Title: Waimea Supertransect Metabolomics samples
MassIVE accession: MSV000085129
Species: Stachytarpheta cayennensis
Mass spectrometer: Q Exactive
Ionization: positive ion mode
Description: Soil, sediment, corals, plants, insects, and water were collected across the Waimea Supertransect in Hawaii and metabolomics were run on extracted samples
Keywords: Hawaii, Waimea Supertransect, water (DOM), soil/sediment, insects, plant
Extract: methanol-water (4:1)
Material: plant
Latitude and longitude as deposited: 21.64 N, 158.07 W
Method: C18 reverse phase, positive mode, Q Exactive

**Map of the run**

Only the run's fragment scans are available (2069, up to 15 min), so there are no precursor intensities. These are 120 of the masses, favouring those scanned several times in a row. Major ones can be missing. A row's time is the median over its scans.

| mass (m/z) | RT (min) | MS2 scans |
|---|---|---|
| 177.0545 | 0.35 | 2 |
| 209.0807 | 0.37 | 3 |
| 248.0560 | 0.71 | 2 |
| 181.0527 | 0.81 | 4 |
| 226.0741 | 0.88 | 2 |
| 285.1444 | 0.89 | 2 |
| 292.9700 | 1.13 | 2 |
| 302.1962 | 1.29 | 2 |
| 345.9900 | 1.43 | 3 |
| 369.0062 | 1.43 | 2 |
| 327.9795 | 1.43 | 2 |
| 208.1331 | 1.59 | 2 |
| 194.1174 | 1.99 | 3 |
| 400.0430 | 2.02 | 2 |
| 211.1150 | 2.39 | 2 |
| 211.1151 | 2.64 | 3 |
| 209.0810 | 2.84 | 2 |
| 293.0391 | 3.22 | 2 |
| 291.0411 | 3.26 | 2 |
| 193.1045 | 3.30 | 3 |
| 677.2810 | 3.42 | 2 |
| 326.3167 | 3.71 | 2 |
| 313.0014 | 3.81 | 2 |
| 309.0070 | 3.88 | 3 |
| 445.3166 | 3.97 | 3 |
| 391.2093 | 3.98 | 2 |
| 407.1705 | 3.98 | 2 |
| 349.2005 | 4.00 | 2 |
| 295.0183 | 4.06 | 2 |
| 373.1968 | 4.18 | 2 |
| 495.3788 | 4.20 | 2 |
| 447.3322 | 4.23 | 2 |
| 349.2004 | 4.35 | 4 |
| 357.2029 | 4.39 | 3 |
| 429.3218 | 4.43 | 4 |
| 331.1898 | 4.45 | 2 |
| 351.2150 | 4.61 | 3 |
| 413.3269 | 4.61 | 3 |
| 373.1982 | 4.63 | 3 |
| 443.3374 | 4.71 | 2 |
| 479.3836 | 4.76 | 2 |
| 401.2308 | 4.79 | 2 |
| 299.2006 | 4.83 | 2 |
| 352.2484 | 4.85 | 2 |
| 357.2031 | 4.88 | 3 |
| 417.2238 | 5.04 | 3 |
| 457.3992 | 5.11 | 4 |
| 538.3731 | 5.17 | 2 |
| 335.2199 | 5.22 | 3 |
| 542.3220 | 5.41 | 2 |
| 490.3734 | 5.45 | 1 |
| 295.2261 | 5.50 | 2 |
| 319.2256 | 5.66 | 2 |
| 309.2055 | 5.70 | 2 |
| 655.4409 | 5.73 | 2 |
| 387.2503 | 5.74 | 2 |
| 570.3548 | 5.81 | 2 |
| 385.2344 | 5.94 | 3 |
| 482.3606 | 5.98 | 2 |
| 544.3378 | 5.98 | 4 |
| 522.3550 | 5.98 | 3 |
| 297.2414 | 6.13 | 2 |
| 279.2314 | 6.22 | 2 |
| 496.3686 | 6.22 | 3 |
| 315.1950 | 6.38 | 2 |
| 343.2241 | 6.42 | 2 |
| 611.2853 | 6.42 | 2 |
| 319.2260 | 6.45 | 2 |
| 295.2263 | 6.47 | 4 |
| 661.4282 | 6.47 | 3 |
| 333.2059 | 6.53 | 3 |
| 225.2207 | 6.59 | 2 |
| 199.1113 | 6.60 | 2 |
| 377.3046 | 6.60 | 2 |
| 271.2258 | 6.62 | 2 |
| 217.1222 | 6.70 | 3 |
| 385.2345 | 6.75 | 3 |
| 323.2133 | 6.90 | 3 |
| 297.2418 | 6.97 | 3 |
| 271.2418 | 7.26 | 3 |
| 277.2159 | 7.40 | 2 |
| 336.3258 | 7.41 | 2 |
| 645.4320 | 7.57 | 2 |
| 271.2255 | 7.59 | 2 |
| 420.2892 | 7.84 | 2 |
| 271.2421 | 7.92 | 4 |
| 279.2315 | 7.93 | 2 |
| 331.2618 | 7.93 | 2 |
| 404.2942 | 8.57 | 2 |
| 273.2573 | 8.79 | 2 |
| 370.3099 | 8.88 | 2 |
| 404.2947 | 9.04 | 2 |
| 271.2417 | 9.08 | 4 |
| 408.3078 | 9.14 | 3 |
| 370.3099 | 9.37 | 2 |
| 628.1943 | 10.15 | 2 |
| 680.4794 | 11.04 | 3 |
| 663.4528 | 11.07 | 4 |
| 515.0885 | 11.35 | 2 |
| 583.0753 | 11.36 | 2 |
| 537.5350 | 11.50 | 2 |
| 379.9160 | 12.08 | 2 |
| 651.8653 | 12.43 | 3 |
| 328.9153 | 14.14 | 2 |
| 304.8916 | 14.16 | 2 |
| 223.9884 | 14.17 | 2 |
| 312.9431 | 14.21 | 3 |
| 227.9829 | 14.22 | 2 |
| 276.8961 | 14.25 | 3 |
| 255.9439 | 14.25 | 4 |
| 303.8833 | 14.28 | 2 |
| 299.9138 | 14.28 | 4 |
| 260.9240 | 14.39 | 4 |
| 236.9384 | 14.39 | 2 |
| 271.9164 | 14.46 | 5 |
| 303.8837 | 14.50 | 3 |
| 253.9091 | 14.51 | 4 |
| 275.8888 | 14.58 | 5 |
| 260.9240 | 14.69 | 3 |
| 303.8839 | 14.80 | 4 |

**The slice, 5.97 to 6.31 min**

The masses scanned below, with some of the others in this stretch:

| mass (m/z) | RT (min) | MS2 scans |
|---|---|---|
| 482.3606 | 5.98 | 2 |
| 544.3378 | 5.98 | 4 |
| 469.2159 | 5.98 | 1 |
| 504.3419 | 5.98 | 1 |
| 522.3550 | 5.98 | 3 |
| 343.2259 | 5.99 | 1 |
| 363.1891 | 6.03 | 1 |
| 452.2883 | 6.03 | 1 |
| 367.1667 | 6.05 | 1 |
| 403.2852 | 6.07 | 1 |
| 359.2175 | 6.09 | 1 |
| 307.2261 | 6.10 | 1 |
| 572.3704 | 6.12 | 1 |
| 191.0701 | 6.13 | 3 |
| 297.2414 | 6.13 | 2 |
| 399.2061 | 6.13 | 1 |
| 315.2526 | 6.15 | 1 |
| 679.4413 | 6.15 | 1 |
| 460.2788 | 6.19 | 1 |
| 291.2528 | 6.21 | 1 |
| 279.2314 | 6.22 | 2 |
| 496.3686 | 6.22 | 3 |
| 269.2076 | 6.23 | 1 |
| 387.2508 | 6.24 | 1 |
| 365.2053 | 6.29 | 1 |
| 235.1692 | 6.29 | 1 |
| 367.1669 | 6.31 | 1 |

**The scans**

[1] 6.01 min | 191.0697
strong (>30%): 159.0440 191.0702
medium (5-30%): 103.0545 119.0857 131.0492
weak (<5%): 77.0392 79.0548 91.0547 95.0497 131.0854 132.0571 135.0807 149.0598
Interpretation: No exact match. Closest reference: Sinapyl alcohol, COc1cc(C=CCO)cc(OC)c1O ([M+H-H2O]+ 193.0859), shifted by -2.0157 (-H2). That gives C11H11O3+. The formula is firmer than the structure.
Annotated peaks: 191.0702 C11H11O3+ precursor; 159.0440 C10H7O2+; 149.0598 C9H9O2+; 135.0807 C9H11O+; 131.0492 C9H7O+; 119.0857 C9H11+; 103.0545 C8H7+; 95.0497 C6H7O+; 91.0547 C7H7+; 79.0548 C6H7+; 77.0392 C6H5+

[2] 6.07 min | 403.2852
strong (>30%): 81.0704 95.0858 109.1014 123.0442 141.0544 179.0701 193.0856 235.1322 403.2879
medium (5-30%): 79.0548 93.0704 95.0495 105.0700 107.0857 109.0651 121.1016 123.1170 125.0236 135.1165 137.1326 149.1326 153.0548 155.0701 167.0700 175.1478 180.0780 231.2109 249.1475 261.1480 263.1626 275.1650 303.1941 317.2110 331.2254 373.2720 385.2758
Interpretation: Composition C25H39O4+; not identified further. Estimated probability 0.98.
Annotated peaks: 403.2879 C25H39O4+ precursor; 317.2110 C20H29O3+; 275.1650 C17H23O3+; 261.1480 C16H21O3+; 235.1322 C14H19O3+; 231.2109 C17H27+; 193.0856 C11H13O3+; 179.0701 C10H11O3+; 175.1478 C13H19+; 167.0700 C9H11O3+; 155.0701 C8H11O3+; 153.0548 C8H9O3+; 149.1326 C11H17+; 141.0544 C7H9O3+; 137.1326 C10H17+; 135.1165 C10H15+; 125.0236 C6H5O3+; 123.1170 C9H15+; 123.0442 C7H7O2+; 121.1016 C9H13+; 109.1014 C8H13+; 109.0651 C7H9O+; 107.0857 C8H11+; 105.0700 C8H9+; 95.0858 C7H11+; 95.0495 C6H7O+; 93.0704 C7H9+; 81.0704 C6H9+; 79.0548 C6H7+

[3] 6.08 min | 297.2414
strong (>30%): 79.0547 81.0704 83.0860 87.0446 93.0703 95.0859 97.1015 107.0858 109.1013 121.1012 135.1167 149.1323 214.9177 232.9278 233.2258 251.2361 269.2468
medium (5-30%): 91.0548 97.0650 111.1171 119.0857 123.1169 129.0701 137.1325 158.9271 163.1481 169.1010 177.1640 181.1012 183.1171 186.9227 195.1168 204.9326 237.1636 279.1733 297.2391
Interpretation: Composition C18H33O3+; not identified further. Estimated probability 0.99.
Annotated peaks: 269.2468 C17H33O2+; 233.2258 C17H29+; 177.1640 C13H21+; 163.1481 C12H19+; 149.1323 C11H17+; 137.1325 C10H17+; 135.1167 C10H15+; 129.0701 C10H9+; 123.1169 C9H15+; 121.1012 C9H13+; 119.0857 C9H11+; 111.1171 C8H15+; 109.1013 C8H13+; 107.0858 C8H11+; 97.1015 C7H13+; 97.0650 C6H9O+; 95.0859 C7H11+; 93.0703 C7H9+; 91.0548 C7H7+; 87.0446 C4H7O2+; 83.0860 C6H11+; 81.0704 C6H9+; 79.0547 C6H7+

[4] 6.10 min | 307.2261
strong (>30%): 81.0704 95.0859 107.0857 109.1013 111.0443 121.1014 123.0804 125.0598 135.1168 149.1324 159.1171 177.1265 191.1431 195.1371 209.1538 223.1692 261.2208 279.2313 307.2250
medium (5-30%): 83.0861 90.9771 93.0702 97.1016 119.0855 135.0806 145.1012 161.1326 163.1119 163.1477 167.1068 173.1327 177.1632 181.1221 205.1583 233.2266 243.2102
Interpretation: Composition C19H31O3+; not identified further. Estimated probability 0.99.
Annotated peaks: 307.2250 C19H31O3+ precursor; 279.2313 C18H31O2+; 261.2208 C18H29O+; 243.2102 C18H27+; 233.2266 C17H29+; 223.1692 C14H23O2+; 209.1538 C13H21O2+; 205.1583 C14H21O+; 191.1431 C13H19O+; 181.1221 C11H17O2+; 177.1632 C13H21+; 173.1327 C13H17+; 167.1068 C10H15O2+; 163.1477 C12H19+; 163.1119 C11H15O+; 161.1326 C12H17+; 159.1171 C12H15+; 149.1324 C11H17+; 145.1012 C11H13+; 135.1168 C10H15+; 135.0806 C9H11O+; 125.0598 C7H9O2+; 123.0804 C8H11O+; 121.1014 C9H13+; 119.0855 C9H11+; 111.0443 C6H7O2+; 109.1013 C8H13+; 107.0857 C8H11+; 97.1016 C7H13+; 95.0859 C7H11+; 93.0702 C7H9+; 83.0861 C6H11+; 81.0704 C6H9+

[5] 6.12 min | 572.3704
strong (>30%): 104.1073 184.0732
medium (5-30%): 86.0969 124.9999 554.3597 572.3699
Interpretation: Lipid: LPC 22:4 (C30H54NO7P, [M+H]+).
Annotated peaks: 572.3699 C30H55NO7P+ precursor; 554.3597 C30H53NO6P+; 184.0732 C5H15NO4P+; 124.9999 C2H6O4P+; 104.1073 C5H14NO+; 86.0969 C5H12N+

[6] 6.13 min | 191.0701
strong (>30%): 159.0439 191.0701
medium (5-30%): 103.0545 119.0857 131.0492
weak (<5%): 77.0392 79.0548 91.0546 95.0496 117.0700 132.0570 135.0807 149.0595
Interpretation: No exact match. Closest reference: Sinapyl alcohol, COc1cc(C=CCO)cc(OC)c1O ([M+H-H2O]+ 193.0859), shifted by -2.0157 (-H2). That gives C11H11O3+. Treat the relationship as a lead only.
Annotated peaks: 191.0701 C11H11O3+ precursor; 159.0439 C10H7O2+; 149.0595 C9H9O2+; 135.0807 C9H11O+; 131.0492 C9H7O+; 119.0857 C9H11+; 117.0700 C9H9+; 103.0545 C8H7+; 95.0496 C6H7O+; 91.0546 C7H7+; 79.0548 C6H7+; 77.0392 C6H5+

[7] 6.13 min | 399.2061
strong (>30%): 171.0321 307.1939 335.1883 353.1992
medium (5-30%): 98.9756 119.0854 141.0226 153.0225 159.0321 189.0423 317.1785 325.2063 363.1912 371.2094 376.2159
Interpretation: Neutral losses: C2H2O3 to 325.2063. Small ions: 119.0854 C9H11+.

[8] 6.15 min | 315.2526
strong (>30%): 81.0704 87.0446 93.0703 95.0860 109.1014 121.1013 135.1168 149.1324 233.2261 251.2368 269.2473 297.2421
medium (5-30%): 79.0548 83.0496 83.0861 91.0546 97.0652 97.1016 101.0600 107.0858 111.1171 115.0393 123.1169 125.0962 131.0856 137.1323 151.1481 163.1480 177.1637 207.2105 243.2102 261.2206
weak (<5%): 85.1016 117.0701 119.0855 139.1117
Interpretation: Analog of Avocadene 2-acetate (C=CCCCCCCCCCCCC(O)CC(CO)OC(C)=O); mass difference -14.0157, -CH2. So [M+H]+ of C18H34O4. Probably one CH2 fewer (demethylated form or lower homolog); the site is not known. The scaffold is a hypothesis.
Annotated peaks: 269.2473 C17H33O2+; 251.2368 C17H31O+; 233.2261 C17H29+; 207.2105 C15H27+; 163.1480 C12H19+; 151.1481 C11H19+; 149.1324 C11H17+; 139.1117 C9H15O+; 137.1323 C10H17+; 135.1168 C10H15+; 125.0962 C8H13O+; 123.1169 C9H15+; 121.1013 C9H13+; 111.1171 C8H15+; 109.1014 C8H13+; 107.0858 C8H11+; 97.1016 C7H13+; 97.0652 C6H9O+; 95.0860 C7H11+; 93.0703 C7H9+; 91.0546 C7H7+; 87.0446 C4H7O2+; 83.0861 C6H11+; 83.0496 C5H7O+; 81.0704 C6H9+; 79.0548 C6H7+

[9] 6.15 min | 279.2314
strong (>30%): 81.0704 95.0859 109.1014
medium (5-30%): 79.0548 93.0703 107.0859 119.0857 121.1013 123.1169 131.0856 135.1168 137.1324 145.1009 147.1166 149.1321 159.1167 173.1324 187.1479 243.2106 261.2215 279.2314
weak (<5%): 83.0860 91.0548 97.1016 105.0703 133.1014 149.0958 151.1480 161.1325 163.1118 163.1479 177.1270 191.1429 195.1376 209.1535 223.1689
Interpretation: Appears at about the same time as scan 8, and the two masses fit one molecule, C18H34O4, as [M+H]+ there and [M+H-2H2O]+ here. Going by this scan only: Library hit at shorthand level: FA 18:3 | C18H30O2 | [M+H]+. Compound class: fatty acid.
Annotated peaks: 279.2314 C18H31O2+ precursor; 261.2215 C18H29O+; 243.2106 C18H27+; 223.1689 C14H23O2+; 209.1535 C13H21O2+; 195.1376 C12H19O2+; 191.1429 C13H19O+; 177.1270 C12H17O+; 163.1479 C12H19+; 163.1118 C11H15O+; 161.1325 C12H17+; 151.1480 C11H19+; 149.1321 C11H17+; 149.0958 C10H13O+; 147.1166 C11H15+; 145.1009 C11H13+; 137.1324 C10H17+; 135.1168 C10H15+; 133.1014 C10H13+; 131.0856 C10H11+; 123.1169 C9H15+; 121.1013 C9H13+; 119.0857 C9H11+; 109.1014 C8H13+; 107.0859 C8H11+; 105.0703 C8H9+; 97.1016 C7H13+; 95.0859 C7H11+; 93.0703 C7H9+; 91.0548 C7H7+; 83.0860 C6H11+; 81.0704 C6H9+; 79.0548 C6H7+

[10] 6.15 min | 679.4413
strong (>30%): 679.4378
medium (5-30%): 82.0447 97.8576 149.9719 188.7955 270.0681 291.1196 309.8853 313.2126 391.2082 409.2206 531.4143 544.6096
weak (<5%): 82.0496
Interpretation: Ion formula probably C36H64NaO10+. This scan alone may not settle the call.

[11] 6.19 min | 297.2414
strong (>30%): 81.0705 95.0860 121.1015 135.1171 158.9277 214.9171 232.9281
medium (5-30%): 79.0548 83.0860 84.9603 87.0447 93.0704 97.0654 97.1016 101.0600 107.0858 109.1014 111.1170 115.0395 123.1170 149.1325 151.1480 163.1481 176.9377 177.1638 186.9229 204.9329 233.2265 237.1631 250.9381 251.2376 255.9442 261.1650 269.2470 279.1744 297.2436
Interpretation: Comes out with scan 8, and together they fit one molecule, C18H34O4, as [M+H]+ there and [M+H-H2O]+ here. The ion is then C18H33O3+.
Annotated peaks: 297.2436 C18H33O3+ precursor; 269.2470 C17H33O2+; 251.2376 C17H31O+; 233.2265 C17H29+; 177.1638 C13H21+; 163.1481 C12H19+; 151.1480 C11H19+; 149.1325 C11H17+; 135.1171 C10H15+; 123.1170 C9H15+; 121.1015 C9H13+; 115.0395 C5H7O3+; 111.1170 C8H15+; 109.1014 C8H13+; 107.0858 C8H11+; 101.0600 C5H9O2+; 97.1016 C7H13+; 97.0654 C6H9O+; 95.0860 C7H11+; 93.0704 C7H9+; 87.0447 C4H7O2+; 83.0860 C6H11+; 81.0705 C6H9+; 79.0548 C6H7+

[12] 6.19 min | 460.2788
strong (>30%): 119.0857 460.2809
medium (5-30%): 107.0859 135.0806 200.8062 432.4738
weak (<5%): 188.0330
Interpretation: Tentatively the lipid LPE O-16:1 (C21H44NO6P, [M+Na]+). This ion alone may not settle the call. Estimated probability 0.69.
Annotated peaks: 460.2809 C21H44NNaO6P+ precursor; 135.0806 C9H11O+; 119.0857 C9H11+; 107.0859 C8H11+

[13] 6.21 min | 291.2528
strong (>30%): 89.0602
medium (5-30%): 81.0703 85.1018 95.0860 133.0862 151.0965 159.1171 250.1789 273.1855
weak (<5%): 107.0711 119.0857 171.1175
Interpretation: Ion C16H35O4+, likely [M+H]+ of C16H34O4; structure open. Estimated probability 0.97. Class: Organooxygen compounds.
Annotated peaks: 151.0965 C6H15O4+; 119.0857 C9H11+; 107.0711 C4H11O3+; 95.0860 C7H11+; 85.1018 C6H13+; 81.0703 C6H9+

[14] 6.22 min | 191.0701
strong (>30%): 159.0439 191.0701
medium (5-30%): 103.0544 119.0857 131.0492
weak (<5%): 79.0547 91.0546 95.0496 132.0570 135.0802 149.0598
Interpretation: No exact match. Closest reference: Sinapyl alcohol, COc1cc(C=CCO)cc(OC)c1O ([M+H-H2O]+ 193.0859), shifted by -2.0157 (-H2). That gives C11H11O3+. Treat the relationship as a lead only.
Annotated peaks: 191.0701 C11H11O3+ precursor; 159.0439 C10H7O2+; 149.0598 C9H9O2+; 135.0802 C9H11O+; 131.0492 C9H7O+; 119.0857 C9H11+; 103.0544 C8H7+; 95.0496 C6H7O+; 91.0546 C7H7+; 79.0547 C6H7+

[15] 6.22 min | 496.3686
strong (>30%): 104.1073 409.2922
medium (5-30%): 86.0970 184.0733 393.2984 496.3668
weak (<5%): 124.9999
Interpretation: Small ions: 104.1073 C5H14NO+, 86.0970 C5H12N+.

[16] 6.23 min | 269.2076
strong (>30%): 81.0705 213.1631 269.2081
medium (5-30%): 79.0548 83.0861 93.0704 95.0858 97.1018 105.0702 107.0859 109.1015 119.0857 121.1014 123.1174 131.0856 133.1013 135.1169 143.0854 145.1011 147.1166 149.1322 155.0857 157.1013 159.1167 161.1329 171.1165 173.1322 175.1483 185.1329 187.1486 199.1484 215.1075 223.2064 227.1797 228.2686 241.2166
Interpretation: No confident match or formula.

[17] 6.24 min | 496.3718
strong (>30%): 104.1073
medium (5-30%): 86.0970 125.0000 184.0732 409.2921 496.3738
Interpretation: Small ions: 104.1073 C5H14NO+, 86.0970 C5H12N+.

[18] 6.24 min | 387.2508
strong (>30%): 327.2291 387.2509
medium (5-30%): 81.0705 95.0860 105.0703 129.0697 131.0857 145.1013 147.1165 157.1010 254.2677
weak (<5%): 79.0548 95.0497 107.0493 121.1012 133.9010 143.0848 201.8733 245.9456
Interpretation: Ion C22H36NaO4+, likely [M+Na]+ of C22H36O4; structure open. Estimated probability 0.96.
Annotated peaks: 387.2509 C22H36NaO4+ precursor; 327.2291 C20H32NaO2+; 157.1010 C12H13+; 147.1165 C11H15+; 145.1013 C11H13+; 143.0848 C11H11+; 131.0857 C10H11+; 129.0697 C10H9+; 105.0703 C8H9+; 95.0860 C7H11+; 95.0497 C6H7O+; 81.0705 C6H9+

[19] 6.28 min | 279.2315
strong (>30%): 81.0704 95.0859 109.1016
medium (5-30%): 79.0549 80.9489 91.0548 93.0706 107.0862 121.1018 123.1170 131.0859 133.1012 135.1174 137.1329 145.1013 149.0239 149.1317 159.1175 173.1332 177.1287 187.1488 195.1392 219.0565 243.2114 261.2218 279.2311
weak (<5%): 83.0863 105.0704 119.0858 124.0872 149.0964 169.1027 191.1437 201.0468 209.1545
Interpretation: Appears at about the same time as scan 8, and together they fit one molecule, C18H34O4, as [M+H]+ there and [M+H-2H2O]+ here. Without that clue: Likely the lipid FA 18:3 (C18H30O2, [M+H]+). Estimated probability 0.83.
Annotated peaks: 279.2311 C18H31O2+ precursor; 261.2218 C18H29O+; 243.2114 C18H27+; 209.1545 C13H21O2+; 149.1317 C11H17+; 149.0964 C10H13O+; 145.1013 C11H13+; 137.1329 C10H17+; 135.1174 C10H15+; 133.1012 C10H13+; 131.0859 C10H11+; 123.1170 C9H15+; 121.1018 C9H13+; 119.0858 C9H11+; 109.1016 C8H13+; 107.0862 C8H11+; 105.0704 C8H9+; 95.0859 C7H11+; 93.0706 C7H9+; 91.0548 C7H7+; 81.0704 C6H9+; 79.0549 C6H7+

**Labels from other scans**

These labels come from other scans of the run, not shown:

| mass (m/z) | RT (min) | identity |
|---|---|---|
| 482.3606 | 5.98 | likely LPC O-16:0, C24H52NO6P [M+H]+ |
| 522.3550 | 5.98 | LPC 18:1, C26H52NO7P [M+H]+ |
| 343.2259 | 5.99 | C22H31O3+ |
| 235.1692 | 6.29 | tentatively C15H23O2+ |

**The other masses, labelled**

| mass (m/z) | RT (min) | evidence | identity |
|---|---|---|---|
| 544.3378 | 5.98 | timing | probably [M+Na]+ of the molecule that gives 522.3550 (LPC 18:1) |
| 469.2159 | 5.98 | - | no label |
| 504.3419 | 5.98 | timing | probably [M+Na]+ of the molecule that gives 482.3606 (likely LPC O-16:0) |
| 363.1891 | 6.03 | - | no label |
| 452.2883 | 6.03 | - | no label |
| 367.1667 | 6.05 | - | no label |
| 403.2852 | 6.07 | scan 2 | C25H39O4+ |
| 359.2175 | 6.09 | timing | probably [M+2Na-H]+ of the molecule that gives 315.2526 (C18H34O4) |
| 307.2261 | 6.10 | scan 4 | C19H31O3+ |
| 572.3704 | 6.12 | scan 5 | LPC 22:4, C30H54NO7P [M+H]+ |
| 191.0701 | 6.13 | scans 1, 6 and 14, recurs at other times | C11H11O3+ (perhaps background, or a peak's tail) |
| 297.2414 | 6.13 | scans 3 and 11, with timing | probably [M+H-H2O]+ of the molecule that gives 315.2526 (C18H34O4) |
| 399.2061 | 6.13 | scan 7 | no label |
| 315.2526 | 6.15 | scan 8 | probably C18H34O4 [M+H]+ |
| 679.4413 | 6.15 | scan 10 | tentatively C36H64NaO10+ |
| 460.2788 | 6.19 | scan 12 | tentatively LPE O-16:1, C21H44NO6P [M+Na]+ |
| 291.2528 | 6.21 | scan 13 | probably C16H34O4 [M+H]+ |
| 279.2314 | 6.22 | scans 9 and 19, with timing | putatively FA 18:3, C18H30O2 [M+H]+, though it may just be [M+H-2H2O]+ of the molecule that gives 315.2526 (C18H34O4) |
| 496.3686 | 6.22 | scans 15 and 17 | no label |
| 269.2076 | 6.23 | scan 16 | no label |
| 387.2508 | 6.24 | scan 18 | probably C22H36O4 [M+Na]+ |
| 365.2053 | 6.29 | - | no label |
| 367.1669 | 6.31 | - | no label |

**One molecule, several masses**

- At 5.98 min, 2 masses probably come from one molecule, likely LPC O-16:0 (C24H52NO6P): 482.3606 [M+H]+ and 504.3419 [M+Na]+.
- At 5.98 min, 2 masses probably come from one molecule, LPC 18:1 (C26H52NO7P): 522.3550 [M+H]+ and 544.3378 [M+Na]+.
- At 6.15 min, 3 masses probably come from one molecule, C18H34O4: 315.2526 [M+H]+, 297.2414 [M+H-H2O]+ and 359.2175 [M+2Na-H]+.